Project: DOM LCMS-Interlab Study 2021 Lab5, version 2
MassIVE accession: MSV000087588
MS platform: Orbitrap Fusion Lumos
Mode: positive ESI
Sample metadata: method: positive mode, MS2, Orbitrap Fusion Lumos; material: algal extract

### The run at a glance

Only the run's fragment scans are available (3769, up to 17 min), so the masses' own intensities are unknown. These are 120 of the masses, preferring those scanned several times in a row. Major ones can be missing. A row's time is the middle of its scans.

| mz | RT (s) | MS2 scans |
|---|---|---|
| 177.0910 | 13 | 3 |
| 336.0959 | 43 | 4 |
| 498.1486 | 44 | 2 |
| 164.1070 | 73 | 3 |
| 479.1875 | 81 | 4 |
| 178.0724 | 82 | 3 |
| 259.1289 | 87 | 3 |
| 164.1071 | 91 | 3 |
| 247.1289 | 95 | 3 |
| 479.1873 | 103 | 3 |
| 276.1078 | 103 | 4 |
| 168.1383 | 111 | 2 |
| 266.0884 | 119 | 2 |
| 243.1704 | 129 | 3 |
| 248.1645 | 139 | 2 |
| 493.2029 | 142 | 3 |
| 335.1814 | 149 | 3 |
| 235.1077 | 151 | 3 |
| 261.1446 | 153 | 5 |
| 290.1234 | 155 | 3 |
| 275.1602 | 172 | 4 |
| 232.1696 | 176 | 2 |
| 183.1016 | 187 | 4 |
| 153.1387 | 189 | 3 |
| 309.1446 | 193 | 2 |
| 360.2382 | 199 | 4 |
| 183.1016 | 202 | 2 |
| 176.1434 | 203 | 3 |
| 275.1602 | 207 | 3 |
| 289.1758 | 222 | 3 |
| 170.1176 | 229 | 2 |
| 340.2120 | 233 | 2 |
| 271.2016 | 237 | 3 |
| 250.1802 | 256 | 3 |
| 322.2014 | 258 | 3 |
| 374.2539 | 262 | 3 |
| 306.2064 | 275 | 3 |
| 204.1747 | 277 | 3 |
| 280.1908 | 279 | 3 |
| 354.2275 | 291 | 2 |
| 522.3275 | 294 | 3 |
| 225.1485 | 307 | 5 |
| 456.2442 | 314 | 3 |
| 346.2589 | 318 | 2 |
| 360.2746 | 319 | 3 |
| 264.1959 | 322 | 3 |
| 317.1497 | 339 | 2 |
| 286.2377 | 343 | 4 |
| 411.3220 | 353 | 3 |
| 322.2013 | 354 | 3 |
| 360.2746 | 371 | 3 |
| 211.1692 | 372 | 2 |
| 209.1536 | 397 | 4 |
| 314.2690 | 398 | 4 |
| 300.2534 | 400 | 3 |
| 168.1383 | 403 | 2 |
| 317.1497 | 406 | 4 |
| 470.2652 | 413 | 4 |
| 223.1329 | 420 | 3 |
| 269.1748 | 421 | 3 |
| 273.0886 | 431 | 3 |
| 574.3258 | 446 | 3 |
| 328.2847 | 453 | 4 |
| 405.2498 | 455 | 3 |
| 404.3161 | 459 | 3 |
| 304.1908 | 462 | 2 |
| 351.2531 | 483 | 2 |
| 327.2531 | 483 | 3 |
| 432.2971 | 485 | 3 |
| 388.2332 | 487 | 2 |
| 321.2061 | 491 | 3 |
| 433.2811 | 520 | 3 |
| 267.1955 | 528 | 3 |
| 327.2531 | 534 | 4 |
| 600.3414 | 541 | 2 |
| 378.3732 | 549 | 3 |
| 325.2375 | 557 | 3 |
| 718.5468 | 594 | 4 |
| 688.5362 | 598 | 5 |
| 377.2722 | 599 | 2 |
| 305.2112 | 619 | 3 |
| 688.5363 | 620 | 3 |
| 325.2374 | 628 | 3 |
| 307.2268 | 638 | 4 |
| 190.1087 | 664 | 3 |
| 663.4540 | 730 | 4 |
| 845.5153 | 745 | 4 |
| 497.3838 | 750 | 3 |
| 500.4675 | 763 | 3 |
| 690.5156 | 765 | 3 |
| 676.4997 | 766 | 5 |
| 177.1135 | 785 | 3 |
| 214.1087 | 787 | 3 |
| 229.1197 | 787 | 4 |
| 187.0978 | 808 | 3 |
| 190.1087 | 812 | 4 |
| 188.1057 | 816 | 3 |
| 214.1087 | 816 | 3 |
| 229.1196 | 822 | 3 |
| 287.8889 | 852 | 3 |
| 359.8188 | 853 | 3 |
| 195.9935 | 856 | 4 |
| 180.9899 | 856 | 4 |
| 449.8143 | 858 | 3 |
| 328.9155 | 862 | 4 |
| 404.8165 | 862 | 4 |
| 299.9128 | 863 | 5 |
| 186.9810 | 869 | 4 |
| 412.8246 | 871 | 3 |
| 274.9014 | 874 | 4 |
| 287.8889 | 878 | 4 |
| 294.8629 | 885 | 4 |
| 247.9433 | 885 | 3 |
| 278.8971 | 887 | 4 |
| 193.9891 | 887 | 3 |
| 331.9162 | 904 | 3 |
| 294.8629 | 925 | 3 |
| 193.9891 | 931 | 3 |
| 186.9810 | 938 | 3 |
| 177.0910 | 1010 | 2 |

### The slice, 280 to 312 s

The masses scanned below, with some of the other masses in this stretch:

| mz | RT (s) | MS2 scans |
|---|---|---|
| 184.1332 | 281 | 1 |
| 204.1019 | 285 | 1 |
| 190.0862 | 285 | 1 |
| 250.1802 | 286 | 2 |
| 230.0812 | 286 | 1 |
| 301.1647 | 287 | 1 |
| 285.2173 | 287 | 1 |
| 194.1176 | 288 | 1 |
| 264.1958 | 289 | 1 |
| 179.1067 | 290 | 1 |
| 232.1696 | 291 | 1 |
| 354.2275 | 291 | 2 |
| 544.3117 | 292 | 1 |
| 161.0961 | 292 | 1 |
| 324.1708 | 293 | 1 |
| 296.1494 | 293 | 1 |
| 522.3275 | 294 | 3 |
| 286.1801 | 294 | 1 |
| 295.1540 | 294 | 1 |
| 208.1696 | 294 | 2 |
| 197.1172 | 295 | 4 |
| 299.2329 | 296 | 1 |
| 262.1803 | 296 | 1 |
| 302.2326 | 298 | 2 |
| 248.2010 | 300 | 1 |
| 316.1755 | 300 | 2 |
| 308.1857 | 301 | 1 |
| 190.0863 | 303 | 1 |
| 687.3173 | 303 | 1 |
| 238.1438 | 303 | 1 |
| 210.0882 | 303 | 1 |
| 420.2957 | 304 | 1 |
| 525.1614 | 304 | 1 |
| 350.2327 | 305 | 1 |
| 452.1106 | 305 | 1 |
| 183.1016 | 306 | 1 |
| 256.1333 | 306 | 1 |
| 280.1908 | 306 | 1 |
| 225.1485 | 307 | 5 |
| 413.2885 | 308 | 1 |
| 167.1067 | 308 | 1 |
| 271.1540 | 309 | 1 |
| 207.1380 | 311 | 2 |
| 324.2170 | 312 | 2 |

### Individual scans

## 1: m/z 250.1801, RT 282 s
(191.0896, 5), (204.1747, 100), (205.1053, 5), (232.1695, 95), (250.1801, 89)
Likely formula C15H23NO2 ([M+H]+, ion C15H24NO2+).
Peaks: 250.1801 = C15H24NO2+ precursor; 232.1695 = C15H22NO+ (H2O lost); 204.1747 = C14H22N+ (CH2O2 lost)
Chance of each structure for C15H23NO2 [M+H]+: 10-pyridin-3-yldecanoic acid, O=C(O)CCCCCCCCCc1cccnc1 (0.08); 10-pyridin-2-yldecanoic acid, O=C(O)CCCCCCCCCc1ccccn1 (0.04); something else (0.88)

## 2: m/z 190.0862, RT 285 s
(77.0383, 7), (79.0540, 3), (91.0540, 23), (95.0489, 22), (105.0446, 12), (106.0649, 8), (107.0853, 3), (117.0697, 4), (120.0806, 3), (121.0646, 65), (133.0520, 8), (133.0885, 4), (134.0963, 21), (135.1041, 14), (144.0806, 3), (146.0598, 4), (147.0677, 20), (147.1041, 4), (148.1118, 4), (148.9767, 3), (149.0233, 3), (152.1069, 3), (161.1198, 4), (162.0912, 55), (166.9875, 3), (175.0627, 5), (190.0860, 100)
Composition C11H12NO2+; not identified further.
Peaks: 190.0860 = C11H12NO2+ precursor; 162.0912 = C10H12NO+ (CO lost); 147.0677 = C9H9NO+•; 146.0598 = C9H8NO+ (C2H4O lost); 144.0806 = C10H10N+ (CH2O2 lost); 134.0963 = C9H12N+ (C2O2 lost); 133.0520 = C8H7NO+•; 121.0646 = C8H9O+ (C3H3NO lost); 120.0806 = C8H10N+ (C3H2O2 lost); 117.0697 = C9H9+ (C2H3NO2 lost); 107.0853 = C8H11+ (C3HNO2 lost); 106.0649 = C7H8N+ (C4H4O2 lost); 95.0489 = C6H7O+ (C5H5NO lost); 91.0540 = C7H7+ (C4H5NO2 lost); 79.0540 = C6H7+ (C5H5NO2 lost); 77.0383 = C6H5+ (C5H7NO2 lost)

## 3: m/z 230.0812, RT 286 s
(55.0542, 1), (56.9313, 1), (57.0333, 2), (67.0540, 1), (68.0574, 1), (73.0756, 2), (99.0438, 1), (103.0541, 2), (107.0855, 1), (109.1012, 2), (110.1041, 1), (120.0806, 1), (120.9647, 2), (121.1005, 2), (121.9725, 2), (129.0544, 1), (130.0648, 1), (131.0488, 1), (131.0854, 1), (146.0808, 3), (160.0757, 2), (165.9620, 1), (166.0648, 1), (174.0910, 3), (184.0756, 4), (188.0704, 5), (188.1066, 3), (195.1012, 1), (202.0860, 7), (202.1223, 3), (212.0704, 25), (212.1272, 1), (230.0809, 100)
Composition C13H12NO3+; not identified further.
Peaks: 230.0809 = C13H12NO3+ precursor; 212.0704 = C13H10NO2+ (H2O lost); 202.0860 = C12H12NO2+ (CO lost); 188.0704 = C11H10NO2+ (C2H2O lost); 184.0756 = C12H10NO+ (CH2O2 lost); 174.0910 = C11H12NO+ (C2O2 lost); 166.0648 = C12H8N+ (CH2O2 + H2O lost); 160.0757 = C10H10NO+ (C3H2O2 lost); 131.0854 = C10H11+ (C3HNO3 lost); 131.0488 = C9H7O+ (C4H5NO2 lost); 130.0648 = C9H8N+ (C4H4O3 lost); 103.0541 = C8H7+ (C5H5NO3 lost); 99.0438 = C5H7O2+ (C8H5NO lost); 67.0540 = C5H7+ (C8H5NO3 lost); 57.0333 = C3H5O+ (C10H7NO2 lost); 55.0542 = C4H7+ (C9H5NO3 lost)

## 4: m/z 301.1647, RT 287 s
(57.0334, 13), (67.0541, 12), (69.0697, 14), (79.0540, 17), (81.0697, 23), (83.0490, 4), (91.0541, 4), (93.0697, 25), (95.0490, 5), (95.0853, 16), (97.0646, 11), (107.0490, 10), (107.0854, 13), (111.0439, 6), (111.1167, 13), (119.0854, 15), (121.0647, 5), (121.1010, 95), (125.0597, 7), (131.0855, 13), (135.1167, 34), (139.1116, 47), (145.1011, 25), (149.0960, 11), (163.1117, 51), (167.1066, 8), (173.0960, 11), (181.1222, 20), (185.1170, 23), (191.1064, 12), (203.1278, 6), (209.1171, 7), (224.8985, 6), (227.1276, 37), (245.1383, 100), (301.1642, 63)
Composition C15H25O6+; not identified further.
Peaks: 301.1642 = C15H25O6+ precursor; 245.1383 = C12H21O5+ (C3H4O lost); 227.1276 = C12H19O4+ (C3H6O2 lost); 209.1171 = C12H17O3+ (C3H8O3 lost); 203.1278 = C10H19O4+ (C5H6O2 lost); 191.1064 = C12H15O2+; 185.1170 = C10H17O3+ (C5H8O3 lost); 181.1222 = C11H17O2+ (C4H8O4 lost); 173.0960 = C12H13O+; 167.1066 = C10H15O2+ (C5H10O4 lost); 163.1117 = C11H15O+ (C4H10O5 lost); 149.0960 = C10H13O+ (C5H12O5 lost); 145.1011 = C11H13+; 139.1116 = C9H15O+ (C6H10O5 lost); 135.1167 = C10H15+ (C5H10O6 lost); 131.0855 = C10H11+; 125.0597 = C7H9O2+ (C8H16O4 lost); 121.1010 = C9H13+ (C6H12O6 lost); 121.0647 = C8H9O+ (C7H16O5 lost); 119.0854 = C9H11+ (C6H14O6 lost); 111.1167 = C8H15+ (C7H10O6 lost); 111.0439 = C6H7O2+ (C9H18O4 lost); 107.0854 = C8H11+ (C7H14O6 lost); 107.0490 = C7H7O+ (C8H18O5 lost); 97.0646 = C6H9O+; 95.0853 = C7H11+; 95.0490 = C6H7O+; 93.0697 = C7H9+; 91.0541 = C7H7+; 83.0490 = C5H7O+; 81.0697 = C6H9+; 79.0540 = C6H7+; 69.0697 = C5H9+; 67.0541 = C5H7+; 57.0334 = C3H5O+

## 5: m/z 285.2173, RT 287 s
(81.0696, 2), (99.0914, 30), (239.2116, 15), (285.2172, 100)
Likely formula C15H28N2O3 ([M+H]+, ion C15H29N2O3+).
Peaks: 285.2172 = C15H29N2O3+ precursor; 239.2116 = C14H27N2O+ (CH2O2 lost); 99.0914 = C5H11N2+ (C10H18O3 lost); 81.0696 = C6H9+

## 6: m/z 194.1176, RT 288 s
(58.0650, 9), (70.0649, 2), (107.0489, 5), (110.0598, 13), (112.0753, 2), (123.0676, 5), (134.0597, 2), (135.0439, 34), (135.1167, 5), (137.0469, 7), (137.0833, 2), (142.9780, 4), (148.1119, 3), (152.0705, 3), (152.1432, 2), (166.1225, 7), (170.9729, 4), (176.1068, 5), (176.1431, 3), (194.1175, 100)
Likely formula C11H15NO2 ([M+H]+, ion C11H16NO2+).
Peaks: 194.1175 = C11H16NO2+ precursor; 176.1068 = C11H14NO+ (H2O lost); 166.1225 = C10H16NO+ (CO lost); 152.0705 = C8H10NO2+ (C3H6 lost); 148.1119 = C10H14N+ (CH2O2 lost); 135.1167 = C10H15+ (CHNO2 lost); 135.0439 = C8H7O2+ (C3H9N lost); 134.0597 = C8H8NO+ (C3H8O lost); 123.0676 = C7H9NO+•; 112.0753 = C6H10NO+ (C5H6O lost); 110.0598 = C6H8NO+ (C5H8O lost); 107.0489 = C7H7O+ (C4H9NO lost); 70.0649 = C4H8N+ (C7H8O2 lost); 58.0650 = C3H8N+ (C8H8O2 lost)

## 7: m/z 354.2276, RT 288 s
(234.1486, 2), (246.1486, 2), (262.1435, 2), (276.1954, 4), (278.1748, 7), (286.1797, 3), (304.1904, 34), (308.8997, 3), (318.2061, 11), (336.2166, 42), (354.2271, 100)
Likely formula C19H31NO5 ([M+H]+, ion C19H32NO5+).
Peaks: 354.2271 = C19H32NO5+ precursor; 336.2166 = C19H30NO4+ (H2O lost); 318.2061 = C19H28NO3+ (2 H2O lost); 304.1904 = C18H26NO3+; 286.1797 = C18H24NO2+; 278.1748 = C16H24NO3+ (C3H8O2 lost); 276.1954 = C17H26NO2+ (C2H6O3 lost); 234.1486 = C14H20NO2+ (C5H12O3 lost)

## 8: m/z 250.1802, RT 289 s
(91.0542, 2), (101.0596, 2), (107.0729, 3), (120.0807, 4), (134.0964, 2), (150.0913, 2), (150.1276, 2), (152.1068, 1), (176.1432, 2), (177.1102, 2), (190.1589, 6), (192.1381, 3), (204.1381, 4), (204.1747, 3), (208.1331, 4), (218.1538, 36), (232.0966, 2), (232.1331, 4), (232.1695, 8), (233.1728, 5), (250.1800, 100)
Likely formula C15H23NO2 ([M+H]+, ion C15H24NO2+).
Peaks: 250.1800 = C15H24NO2+ precursor; 232.1695 = C15H22NO+ (H2O lost); 218.1538 = C14H20NO+ (CH4O lost); 208.1331 = C12H18NO2+ (C3H6 lost); 204.1747 = C14H22N+ (CH2O2 lost); 204.1381 = C13H18NO+ (C2H6O lost); 192.1381 = C12H18NO+ (C3H6O lost); 190.1589 = C13H20N+ (C2H4O2 lost); 176.1432 = C12H18N+ (C3H6O2 lost); 152.1068 = C9H14NO+ (C6H10O lost); 150.1276 = C10H16N+ (C5H8O2 lost); 150.0913 = C9H12NO+ (C6H12O lost); 134.0964 = C9H12N+ (C6H12O2 lost); 120.0807 = C8H10N+ (C7H14O2 lost); 101.0596 = C5H9O2+ (C10H15N lost); 91.0542 = C7H7+ (C8H17NO2 lost)

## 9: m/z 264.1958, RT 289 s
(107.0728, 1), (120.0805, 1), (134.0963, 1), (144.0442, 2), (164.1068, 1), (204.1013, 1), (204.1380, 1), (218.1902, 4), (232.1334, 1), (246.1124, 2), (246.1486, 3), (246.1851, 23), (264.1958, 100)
Likely formula C16H25NO2 ([M+H]+, ion C16H26NO2+).
Peaks: 264.1958 = C16H26NO2+ precursor; 246.1851 = C16H24NO+ (H2O lost); 218.1902 = C15H24N+ (CH2O2 lost); 204.1380 = C13H18NO+ (C3H8O lost); 164.1068 = C10H14NO+ (C6H12O lost); 134.0963 = C9H12N+ (C7H14O2 lost); 120.0805 = C8H10N+ (C8H16O2 lost)
Chance of each structure for C16H25NO2 [M+H]+: 11-pyridin-4-ylundecanoic acid, O=C(O)CCCCCCCCCCc1ccncc1 (0.10); 11-pyridin-2-ylundecanoic acid, O=C(O)CCCCCCCCCCc1ccccn1 (0.09); something else (0.81)

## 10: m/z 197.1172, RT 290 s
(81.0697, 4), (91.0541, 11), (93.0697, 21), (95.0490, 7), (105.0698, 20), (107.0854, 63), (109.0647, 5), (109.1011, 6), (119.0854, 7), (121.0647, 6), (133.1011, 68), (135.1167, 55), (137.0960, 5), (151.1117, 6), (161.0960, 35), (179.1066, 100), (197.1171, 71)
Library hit: Loliolide; C11H16O3; [M+H]+; CC1(C)CC(O)CC2(C)OC(=O)C=C12.
Peaks: 197.1171 = C11H17O3+ precursor; 179.1066 = C11H15O2+ (H2O lost); 161.0960 = C11H13O+ (2 H2O lost); 151.1117 = C10H15O+ (CH2O2 lost); 137.0960 = C9H13O+ (C2H4O2 lost); 135.1167 = C10H15+ (CH2O3 lost); 133.1011 = C10H13+ (CH2O2 + H2O lost); 121.0647 = C8H9O+ (C3H8O2 lost); 119.0854 = C9H11+ (C2H6O3 lost); 109.1011 = C8H13+ (C3H4O3 lost); 109.0647 = C7H9O+ (C4H8O2 lost); 107.0854 = C8H11+ (C3H6O3 lost); 105.0698 = C8H9+ (C3H8O3 lost); 95.0490 = C6H7O+ (C5H10O2 lost); 93.0697 = C7H9+ (C4H8O3 lost); 91.0541 = C7H7+ (C4H10O3 lost); 81.0697 = C6H9+ (C5H8O3 lost)

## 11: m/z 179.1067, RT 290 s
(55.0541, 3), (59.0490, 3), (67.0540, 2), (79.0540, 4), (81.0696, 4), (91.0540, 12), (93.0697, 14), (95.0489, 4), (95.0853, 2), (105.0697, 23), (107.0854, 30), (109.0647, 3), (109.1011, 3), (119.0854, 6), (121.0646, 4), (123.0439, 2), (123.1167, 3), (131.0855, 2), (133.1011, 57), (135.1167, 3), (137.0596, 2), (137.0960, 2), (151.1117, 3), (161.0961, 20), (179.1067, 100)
Composition C11H15O2+; not identified further.
Peaks: 179.1067 = C11H15O2+ precursor; 161.0961 = C11H13O+ (H2O lost); 151.1117 = C10H15O+ (CO lost); 137.0960 = C9H13O+ (C2H2O lost); 137.0596 = C8H9O2+ (C3H6 lost); 135.1167 = C10H15+ (CO2 lost); 133.1011 = C10H13+ (CH2O2 lost); 131.0855 = C10H11+ (CH4O2 lost); 123.1167 = C9H15+ (C2O2 lost); 123.0439 = C7H7O2+ (C4H8 lost); 121.0646 = C8H9O+ (C3H6O lost); 119.0854 = C9H11+ (C2H4O2 lost); 109.1011 = C8H13+ (C3H2O2 lost); 109.0647 = C7H9O+ (C4H6O lost); 107.0854 = C8H11+ (C3H4O2 lost); 105.0697 = C8H9+ (C3H6O2 lost); 95.0853 = C7H11+ (C4H4O2 lost); 95.0489 = C6H7O+ (C5H8O lost); 93.0697 = C7H9+ (C4H6O2 lost); 91.0540 = C7H7+ (C4H8O2 lost); 81.0696 = C6H9+ (C5H6O2 lost); 79.0540 = C6H7+ (C5H8O2 lost); 67.0540 = C5H7+ (C6H8O2 lost); 59.0490 = C3H7O+ (C8H8O lost); 55.0541 = C4H7+ (C7H8O2 lost)

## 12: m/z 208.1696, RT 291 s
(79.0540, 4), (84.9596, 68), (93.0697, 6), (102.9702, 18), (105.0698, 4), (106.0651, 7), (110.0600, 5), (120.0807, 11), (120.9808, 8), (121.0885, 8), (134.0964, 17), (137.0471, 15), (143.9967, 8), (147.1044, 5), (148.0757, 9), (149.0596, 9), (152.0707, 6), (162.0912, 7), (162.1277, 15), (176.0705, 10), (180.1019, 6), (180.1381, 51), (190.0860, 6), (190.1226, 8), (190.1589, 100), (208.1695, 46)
Likely formula C13H21NO ([M+H]+, ion C13H22NO+).
Peaks: 208.1695 = C13H22NO+ precursor; 190.1589 = C13H20N+ (H2O lost); 180.1381 = C11H18NO+ (C2H4 lost); 162.1277 = C11H16N+ (C2H6O lost); 134.0964 = C9H12N+ (C4H10O lost); 120.0807 = C8H10N+ (C5H12O lost); 110.0600 = C6H8NO+ (C7H14 lost); 106.0651 = C7H8N+ (C6H14O lost); 105.0698 = C8H9+ (C5H13NO lost); 93.0697 = C7H9+ (C6H13NO lost); 79.0540 = C6H7+ (C7H15NO lost)

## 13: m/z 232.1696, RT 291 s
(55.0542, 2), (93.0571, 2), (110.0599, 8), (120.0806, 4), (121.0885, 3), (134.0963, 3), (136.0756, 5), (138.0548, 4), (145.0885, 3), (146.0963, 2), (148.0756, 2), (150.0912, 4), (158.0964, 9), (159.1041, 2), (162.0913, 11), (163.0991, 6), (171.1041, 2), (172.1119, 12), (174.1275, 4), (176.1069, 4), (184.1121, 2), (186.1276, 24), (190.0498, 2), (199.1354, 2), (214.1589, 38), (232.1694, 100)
Composition C15H22NO+; not identified further.
Peaks: 232.1694 = C15H22NO+ precursor; 214.1589 = C15H20N+ (H2O lost); 186.1276 = C13H16N+ (C2H6O lost); 184.1121 = C13H14N+; 176.1069 = C11H14NO+ (C4H8 lost); 174.1275 = C12H16N+ (C3H6O lost); 172.1119 = C12H14N+ (C3H8O lost); 163.0991 = C10H13NO+•; 162.0913 = C10H12NO+ (C5H10 lost); 158.0964 = C11H12N+ (C4H10O lost); 150.0912 = C9H12NO+ (C6H10 lost); 148.0756 = C9H10NO+ (C6H12 lost); 146.0963 = C10H12N+ (C5H10O lost); 136.0756 = C8H10NO+ (C7H12 lost); 134.0963 = C9H12N+ (C6H10O lost); 120.0806 = C8H10N+ (C7H12O lost); 110.0599 = C6H8NO+ (C9H14 lost); 55.0542 = C4H7+ (C11H15NO lost)

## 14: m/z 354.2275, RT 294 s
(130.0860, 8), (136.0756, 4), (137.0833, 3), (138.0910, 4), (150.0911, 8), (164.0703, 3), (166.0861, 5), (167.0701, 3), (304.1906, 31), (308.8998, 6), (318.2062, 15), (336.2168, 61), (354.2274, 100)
Likely formula C19H31NO5 ([M+H]+, ion C19H32NO5+).
Peaks: 354.2274 = C19H32NO5+ precursor; 336.2168 = C19H30NO4+ (H2O lost); 318.2062 = C19H28NO3+ (2 H2O lost); 304.1906 = C18H26NO3+; 167.0701 = C9H11O3+ (C10H21NO2 lost); 166.0861 = C9H12NO2+ (C10H20O3 lost); 164.0703 = C9H10NO2+ (C10H22O3 lost); 150.0911 = C9H12NO+; 138.0910 = C8H12NO+; 136.0756 = C8H10NO+; 130.0860 = C6H12NO2+

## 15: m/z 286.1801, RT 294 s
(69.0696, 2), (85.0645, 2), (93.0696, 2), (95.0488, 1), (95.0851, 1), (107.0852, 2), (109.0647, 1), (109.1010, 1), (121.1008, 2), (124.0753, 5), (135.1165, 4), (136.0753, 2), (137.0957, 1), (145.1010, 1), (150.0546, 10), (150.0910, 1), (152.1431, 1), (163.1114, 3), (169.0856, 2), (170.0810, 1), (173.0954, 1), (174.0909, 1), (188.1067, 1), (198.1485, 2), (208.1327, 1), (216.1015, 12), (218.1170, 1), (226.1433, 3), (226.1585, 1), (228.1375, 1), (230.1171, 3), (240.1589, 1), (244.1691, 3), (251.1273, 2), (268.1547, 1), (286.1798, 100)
Likely formula C18H23NO2 ([M+H]+, ion C18H24NO2+).
Peaks: 286.1798 = C18H24NO2+ precursor; 244.1691 = C16H22NO+ (C2H2O lost); 230.1171 = C14H16NO2+ (C4H8 lost); 228.1375 = C15H18NO+ (C3H6O lost); 226.1585 = C16H20N+ (C2H4O2 lost); 218.1170 = C13H16NO2+ (C5H8 lost); 216.1015 = C13H14NO2+ (C5H10 lost); 208.1327 = C12H18NO2+ (C6H6 lost); 198.1485 = C11H20NO2+ (C7H4 lost); 188.1067 = C12H14NO+ (C6H10O lost); 174.0909 = C11H12NO+ (C7H12O lost); 173.0954 = C12H13O+ (C6H11NO lost); 163.1114 = C11H15O+ (C7H9NO lost); 152.1431 = C10H18N+ (C8H6O2 lost); 150.0910 = C9H12NO+ (C9H12O lost); 150.0546 = C8H8NO2+ (C10H16 lost); 145.1010 = C11H13+ (C7H11NO2 lost); 137.0957 = C9H13O+ (C9H11NO lost); 136.0753 = C8H10NO+ (C10H14O lost); 135.1165 = C10H15+ (C8H9NO2 lost); 124.0753 = C7H10NO+ (C11H14O lost); 121.1008 = C9H13+ (C9H11NO2 lost); 109.1010 = C8H13+ (C10H11NO2 lost); 109.0647 = C7H9O+ (C11H15NO lost); 107.0852 = C8H11+ (C10H13NO2 lost); 95.0851 = C7H11+ (C11H13NO2 lost); 95.0488 = C6H7O+ (C12H17NO lost); 93.0696 = C7H9+ (C11H15NO2 lost); 85.0645 = C5H9O+; 69.0696 = C5H9+

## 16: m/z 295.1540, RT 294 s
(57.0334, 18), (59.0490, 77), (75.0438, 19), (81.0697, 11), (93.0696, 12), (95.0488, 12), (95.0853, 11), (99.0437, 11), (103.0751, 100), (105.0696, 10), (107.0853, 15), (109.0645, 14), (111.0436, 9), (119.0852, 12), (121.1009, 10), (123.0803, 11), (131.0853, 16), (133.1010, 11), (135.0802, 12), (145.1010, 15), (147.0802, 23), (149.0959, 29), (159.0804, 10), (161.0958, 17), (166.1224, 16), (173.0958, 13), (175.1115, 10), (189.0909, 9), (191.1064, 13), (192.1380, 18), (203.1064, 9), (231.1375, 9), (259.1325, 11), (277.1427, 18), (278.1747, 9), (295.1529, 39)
Likely formula C16H22O5 ([M+H]+, ion C16H23O5+).
Peaks: 295.1529 = C16H23O5+ precursor; 277.1427 = C16H21O4+ (H2O lost); 259.1325 = C16H19O3+ (2 H2O lost); 231.1375 = C15H19O2+ (CH2O2 + H2O lost); 203.1064 = C13H15O2+ (C3H8O3 lost); 191.1064 = C12H15O2+ (C4H8O3 lost); 189.0909 = C12H13O2+ (C4H10O3 lost); 175.1115 = C12H15O+ (C4H8O4 lost); 173.0958 = C12H13O+ (C4H10O4 lost); 161.0958 = C11H13O+ (C5H10O4 lost); 159.0804 = C11H11O+ (C5H12O4 lost); 149.0959 = C10H13O+ (C6H10O4 lost); 147.0802 = C10H11O+ (C6H12O4 lost); 145.1010 = C11H13+ (C5H10O5 lost); 135.0802 = C9H11O+ (C7H12O4 lost); 133.1010 = C10H13+ (C6H10O5 lost); 131.0853 = C10H11+ (C6H12O5 lost); 123.0803 = C8H11O+ (C8H12O4 lost); 121.1009 = C9H13+ (C7H10O5 lost); 119.0852 = C9H11+ (C7H12O5 lost); 111.0436 = C6H7O2+ (C10H16O3 lost); 109.0645 = C7H9O+ (C9H14O4 lost); 107.0853 = C8H11+ (C8H12O5 lost); 105.0696 = C8H9+ (C8H14O5 lost); 103.0751 = C5H11O2+ (C11H12O3 lost); 99.0437 = C5H7O2+ (C11H16O3 lost); 95.0853 = C7H11+; 95.0488 = C6H7O+; 93.0696 = C7H9+; 81.0697 = C6H9+; 75.0438 = C3H7O2+; 59.0490 = C3H7O+; 57.0334 = C3H5O+

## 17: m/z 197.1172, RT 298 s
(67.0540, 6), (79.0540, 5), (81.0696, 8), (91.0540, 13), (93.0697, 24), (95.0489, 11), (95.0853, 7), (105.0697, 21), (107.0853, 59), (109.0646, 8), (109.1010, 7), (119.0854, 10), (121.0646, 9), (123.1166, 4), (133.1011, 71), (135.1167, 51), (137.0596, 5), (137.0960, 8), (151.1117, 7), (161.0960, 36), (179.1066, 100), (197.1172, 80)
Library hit: Loliolide; C11H16O3; [M+H]+; CC1(C)CC(O)CC2(C)OC(=O)C=C12.
Peaks: 197.1172 = C11H17O3+ precursor; 179.1066 = C11H15O2+ (H2O lost); 161.0960 = C11H13O+ (2 H2O lost); 151.1117 = C10H15O+ (CH2O2 lost); 137.0960 = C9H13O+ (C2H4O2 lost); 137.0596 = C8H9O2+ (C3H8O lost); 135.1167 = C10H15+ (CH2O3 lost); 133.1011 = C10H13+ (CH2O2 + H2O lost); 123.1166 = C9H15+ (C2H2O3 lost); 121.0646 = C8H9O+ (C3H8O2 lost); 119.0854 = C9H11+ (C2H6O3 lost); 109.1010 = C8H13+ (C3H4O3 lost); 109.0646 = C7H9O+ (C4H8O2 lost); 107.0853 = C8H11+ (C3H6O3 lost); 105.0697 = C8H9+ (C3H8O3 lost); 95.0853 = C7H11+ (C4H6O3 lost); 95.0489 = C6H7O+ (C5H10O2 lost); 93.0697 = C7H9+ (C4H8O3 lost); 91.0540 = C7H7+ (C4H10O3 lost); 81.0696 = C6H9+ (C5H8O3 lost); 79.0540 = C6H7+ (C5H10O3 lost)

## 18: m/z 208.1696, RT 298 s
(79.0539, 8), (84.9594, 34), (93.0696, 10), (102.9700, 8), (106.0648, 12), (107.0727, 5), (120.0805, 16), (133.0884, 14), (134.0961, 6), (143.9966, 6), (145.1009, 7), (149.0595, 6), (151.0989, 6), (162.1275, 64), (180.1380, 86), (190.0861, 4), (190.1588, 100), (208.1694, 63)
Likely formula C13H21NO ([M+H]+, ion C13H22NO+).
Peaks: 208.1694 = C13H22NO+ precursor; 190.1588 = C13H20N+ (H2O lost); 180.1380 = C11H18NO+ (C2H4 lost); 162.1275 = C11H16N+ (C2H6O lost); 145.1009 = C11H13+; 134.0961 = C9H12N+ (C4H10O lost); 120.0805 = C8H10N+ (C5H12O lost); 106.0648 = C7H8N+ (C6H14O lost); 93.0696 = C7H9+ (C6H13NO lost); 79.0539 = C6H7+ (C7H15NO lost)

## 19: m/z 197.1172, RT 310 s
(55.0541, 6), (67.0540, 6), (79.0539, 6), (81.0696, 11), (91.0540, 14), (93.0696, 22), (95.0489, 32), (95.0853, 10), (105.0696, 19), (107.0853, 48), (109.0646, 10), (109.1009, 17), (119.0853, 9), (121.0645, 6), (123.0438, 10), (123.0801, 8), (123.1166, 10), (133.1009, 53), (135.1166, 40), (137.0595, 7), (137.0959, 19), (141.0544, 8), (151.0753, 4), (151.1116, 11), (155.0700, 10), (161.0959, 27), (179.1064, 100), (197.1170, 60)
C11H16O3, seen as [M+H]+. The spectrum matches Loliolide, CC1(C)CC(O)CC2(C)OC(=O)C=C12 (MSI level 2).
Peaks: 197.1170 = C11H17O3+ precursor; 179.1064 = C11H15O2+ (H2O lost); 161.0959 = C11H13O+ (2 H2O lost); 151.1116 = C10H15O+ (CH2O2 lost); 151.0753 = C9H11O2+ (C2H6O lost); 137.0959 = C9H13O+ (C2H4O2 lost); 137.0595 = C8H9O2+ (C3H8O lost); 135.1166 = C10H15+ (CH2O3 lost); 133.1009 = C10H13+ (CH2O2 + H2O lost); 123.1166 = C9H15+ (C2H2O3 lost); 123.0801 = C8H11O+ (C3H6O2 lost); 123.0438 = C7H7O2+ (C4H10O lost); 121.0645 = C8H9O+ (C3H8O2 lost); 119.0853 = C9H11+ (C2H6O3 lost); 109.1009 = C8H13+ (C3H4O3 lost); 109.0646 = C7H9O+ (C4H8O2 lost); 107.0853 = C8H11+ (C3H6O3 lost); 105.0696 = C8H9+ (C3H8O3 lost); 95.0853 = C7H11+ (C4H6O3 lost); 95.0489 = C6H7O+ (C5H10O2 lost); 93.0696 = C7H9+ (C4H8O3 lost); 91.0540 = C7H7+ (C4H10O3 lost); 81.0696 = C6H9+ (C5H8O3 lost); 79.0539 = C6H7+ (C5H10O3 lost)

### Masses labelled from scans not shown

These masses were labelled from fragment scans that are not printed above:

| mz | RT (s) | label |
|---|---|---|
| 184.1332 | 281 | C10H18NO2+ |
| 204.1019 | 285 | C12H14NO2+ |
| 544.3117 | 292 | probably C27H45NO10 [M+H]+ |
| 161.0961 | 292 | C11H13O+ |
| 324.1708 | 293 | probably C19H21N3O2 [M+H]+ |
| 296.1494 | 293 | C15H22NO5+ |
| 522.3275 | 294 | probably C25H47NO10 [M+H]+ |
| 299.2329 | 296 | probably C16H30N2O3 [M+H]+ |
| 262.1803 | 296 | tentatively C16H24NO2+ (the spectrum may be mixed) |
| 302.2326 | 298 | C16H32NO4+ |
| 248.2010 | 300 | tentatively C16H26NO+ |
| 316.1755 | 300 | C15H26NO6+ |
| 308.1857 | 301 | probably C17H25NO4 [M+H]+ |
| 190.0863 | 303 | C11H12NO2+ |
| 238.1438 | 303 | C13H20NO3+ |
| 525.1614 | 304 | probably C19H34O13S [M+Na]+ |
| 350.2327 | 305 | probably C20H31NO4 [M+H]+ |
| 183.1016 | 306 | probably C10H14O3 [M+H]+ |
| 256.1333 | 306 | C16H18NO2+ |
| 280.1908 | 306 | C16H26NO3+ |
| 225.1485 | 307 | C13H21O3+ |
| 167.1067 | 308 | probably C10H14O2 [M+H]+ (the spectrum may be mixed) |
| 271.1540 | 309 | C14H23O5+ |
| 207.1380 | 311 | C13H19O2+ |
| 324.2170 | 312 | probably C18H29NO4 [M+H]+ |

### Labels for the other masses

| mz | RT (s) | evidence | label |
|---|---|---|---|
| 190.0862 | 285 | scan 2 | C11H12NO2+ |
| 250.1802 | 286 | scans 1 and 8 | probably C15H23NO2 [M+H]+ |
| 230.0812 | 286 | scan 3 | C13H12NO3+ |
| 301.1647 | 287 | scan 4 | C15H25O6+ |
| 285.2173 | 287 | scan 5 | probably C15H28N2O3 [M+H]+ |
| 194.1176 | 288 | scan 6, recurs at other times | probably C11H15NO2 [M+H]+ (perhaps background, or a peak's tail) |
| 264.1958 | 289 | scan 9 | probably C16H25NO2 [M+H]+ |
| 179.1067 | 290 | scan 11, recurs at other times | C11H15O2+ (perhaps background, or a peak's tail) |
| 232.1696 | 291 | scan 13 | C15H22NO+ |
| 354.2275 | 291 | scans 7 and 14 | probably C19H31NO5 [M+H]+ |
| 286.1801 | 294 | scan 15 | probably C18H23NO2 [M+H]+ |
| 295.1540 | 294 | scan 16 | probably C16H22O5 [M+H]+ |
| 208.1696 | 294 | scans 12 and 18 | probably C13H21NO [M+H]+ |
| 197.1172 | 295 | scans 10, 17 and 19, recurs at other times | putatively Loliolide, C11H16O3 [M+H]+ (perhaps background, or a peak's tail) |
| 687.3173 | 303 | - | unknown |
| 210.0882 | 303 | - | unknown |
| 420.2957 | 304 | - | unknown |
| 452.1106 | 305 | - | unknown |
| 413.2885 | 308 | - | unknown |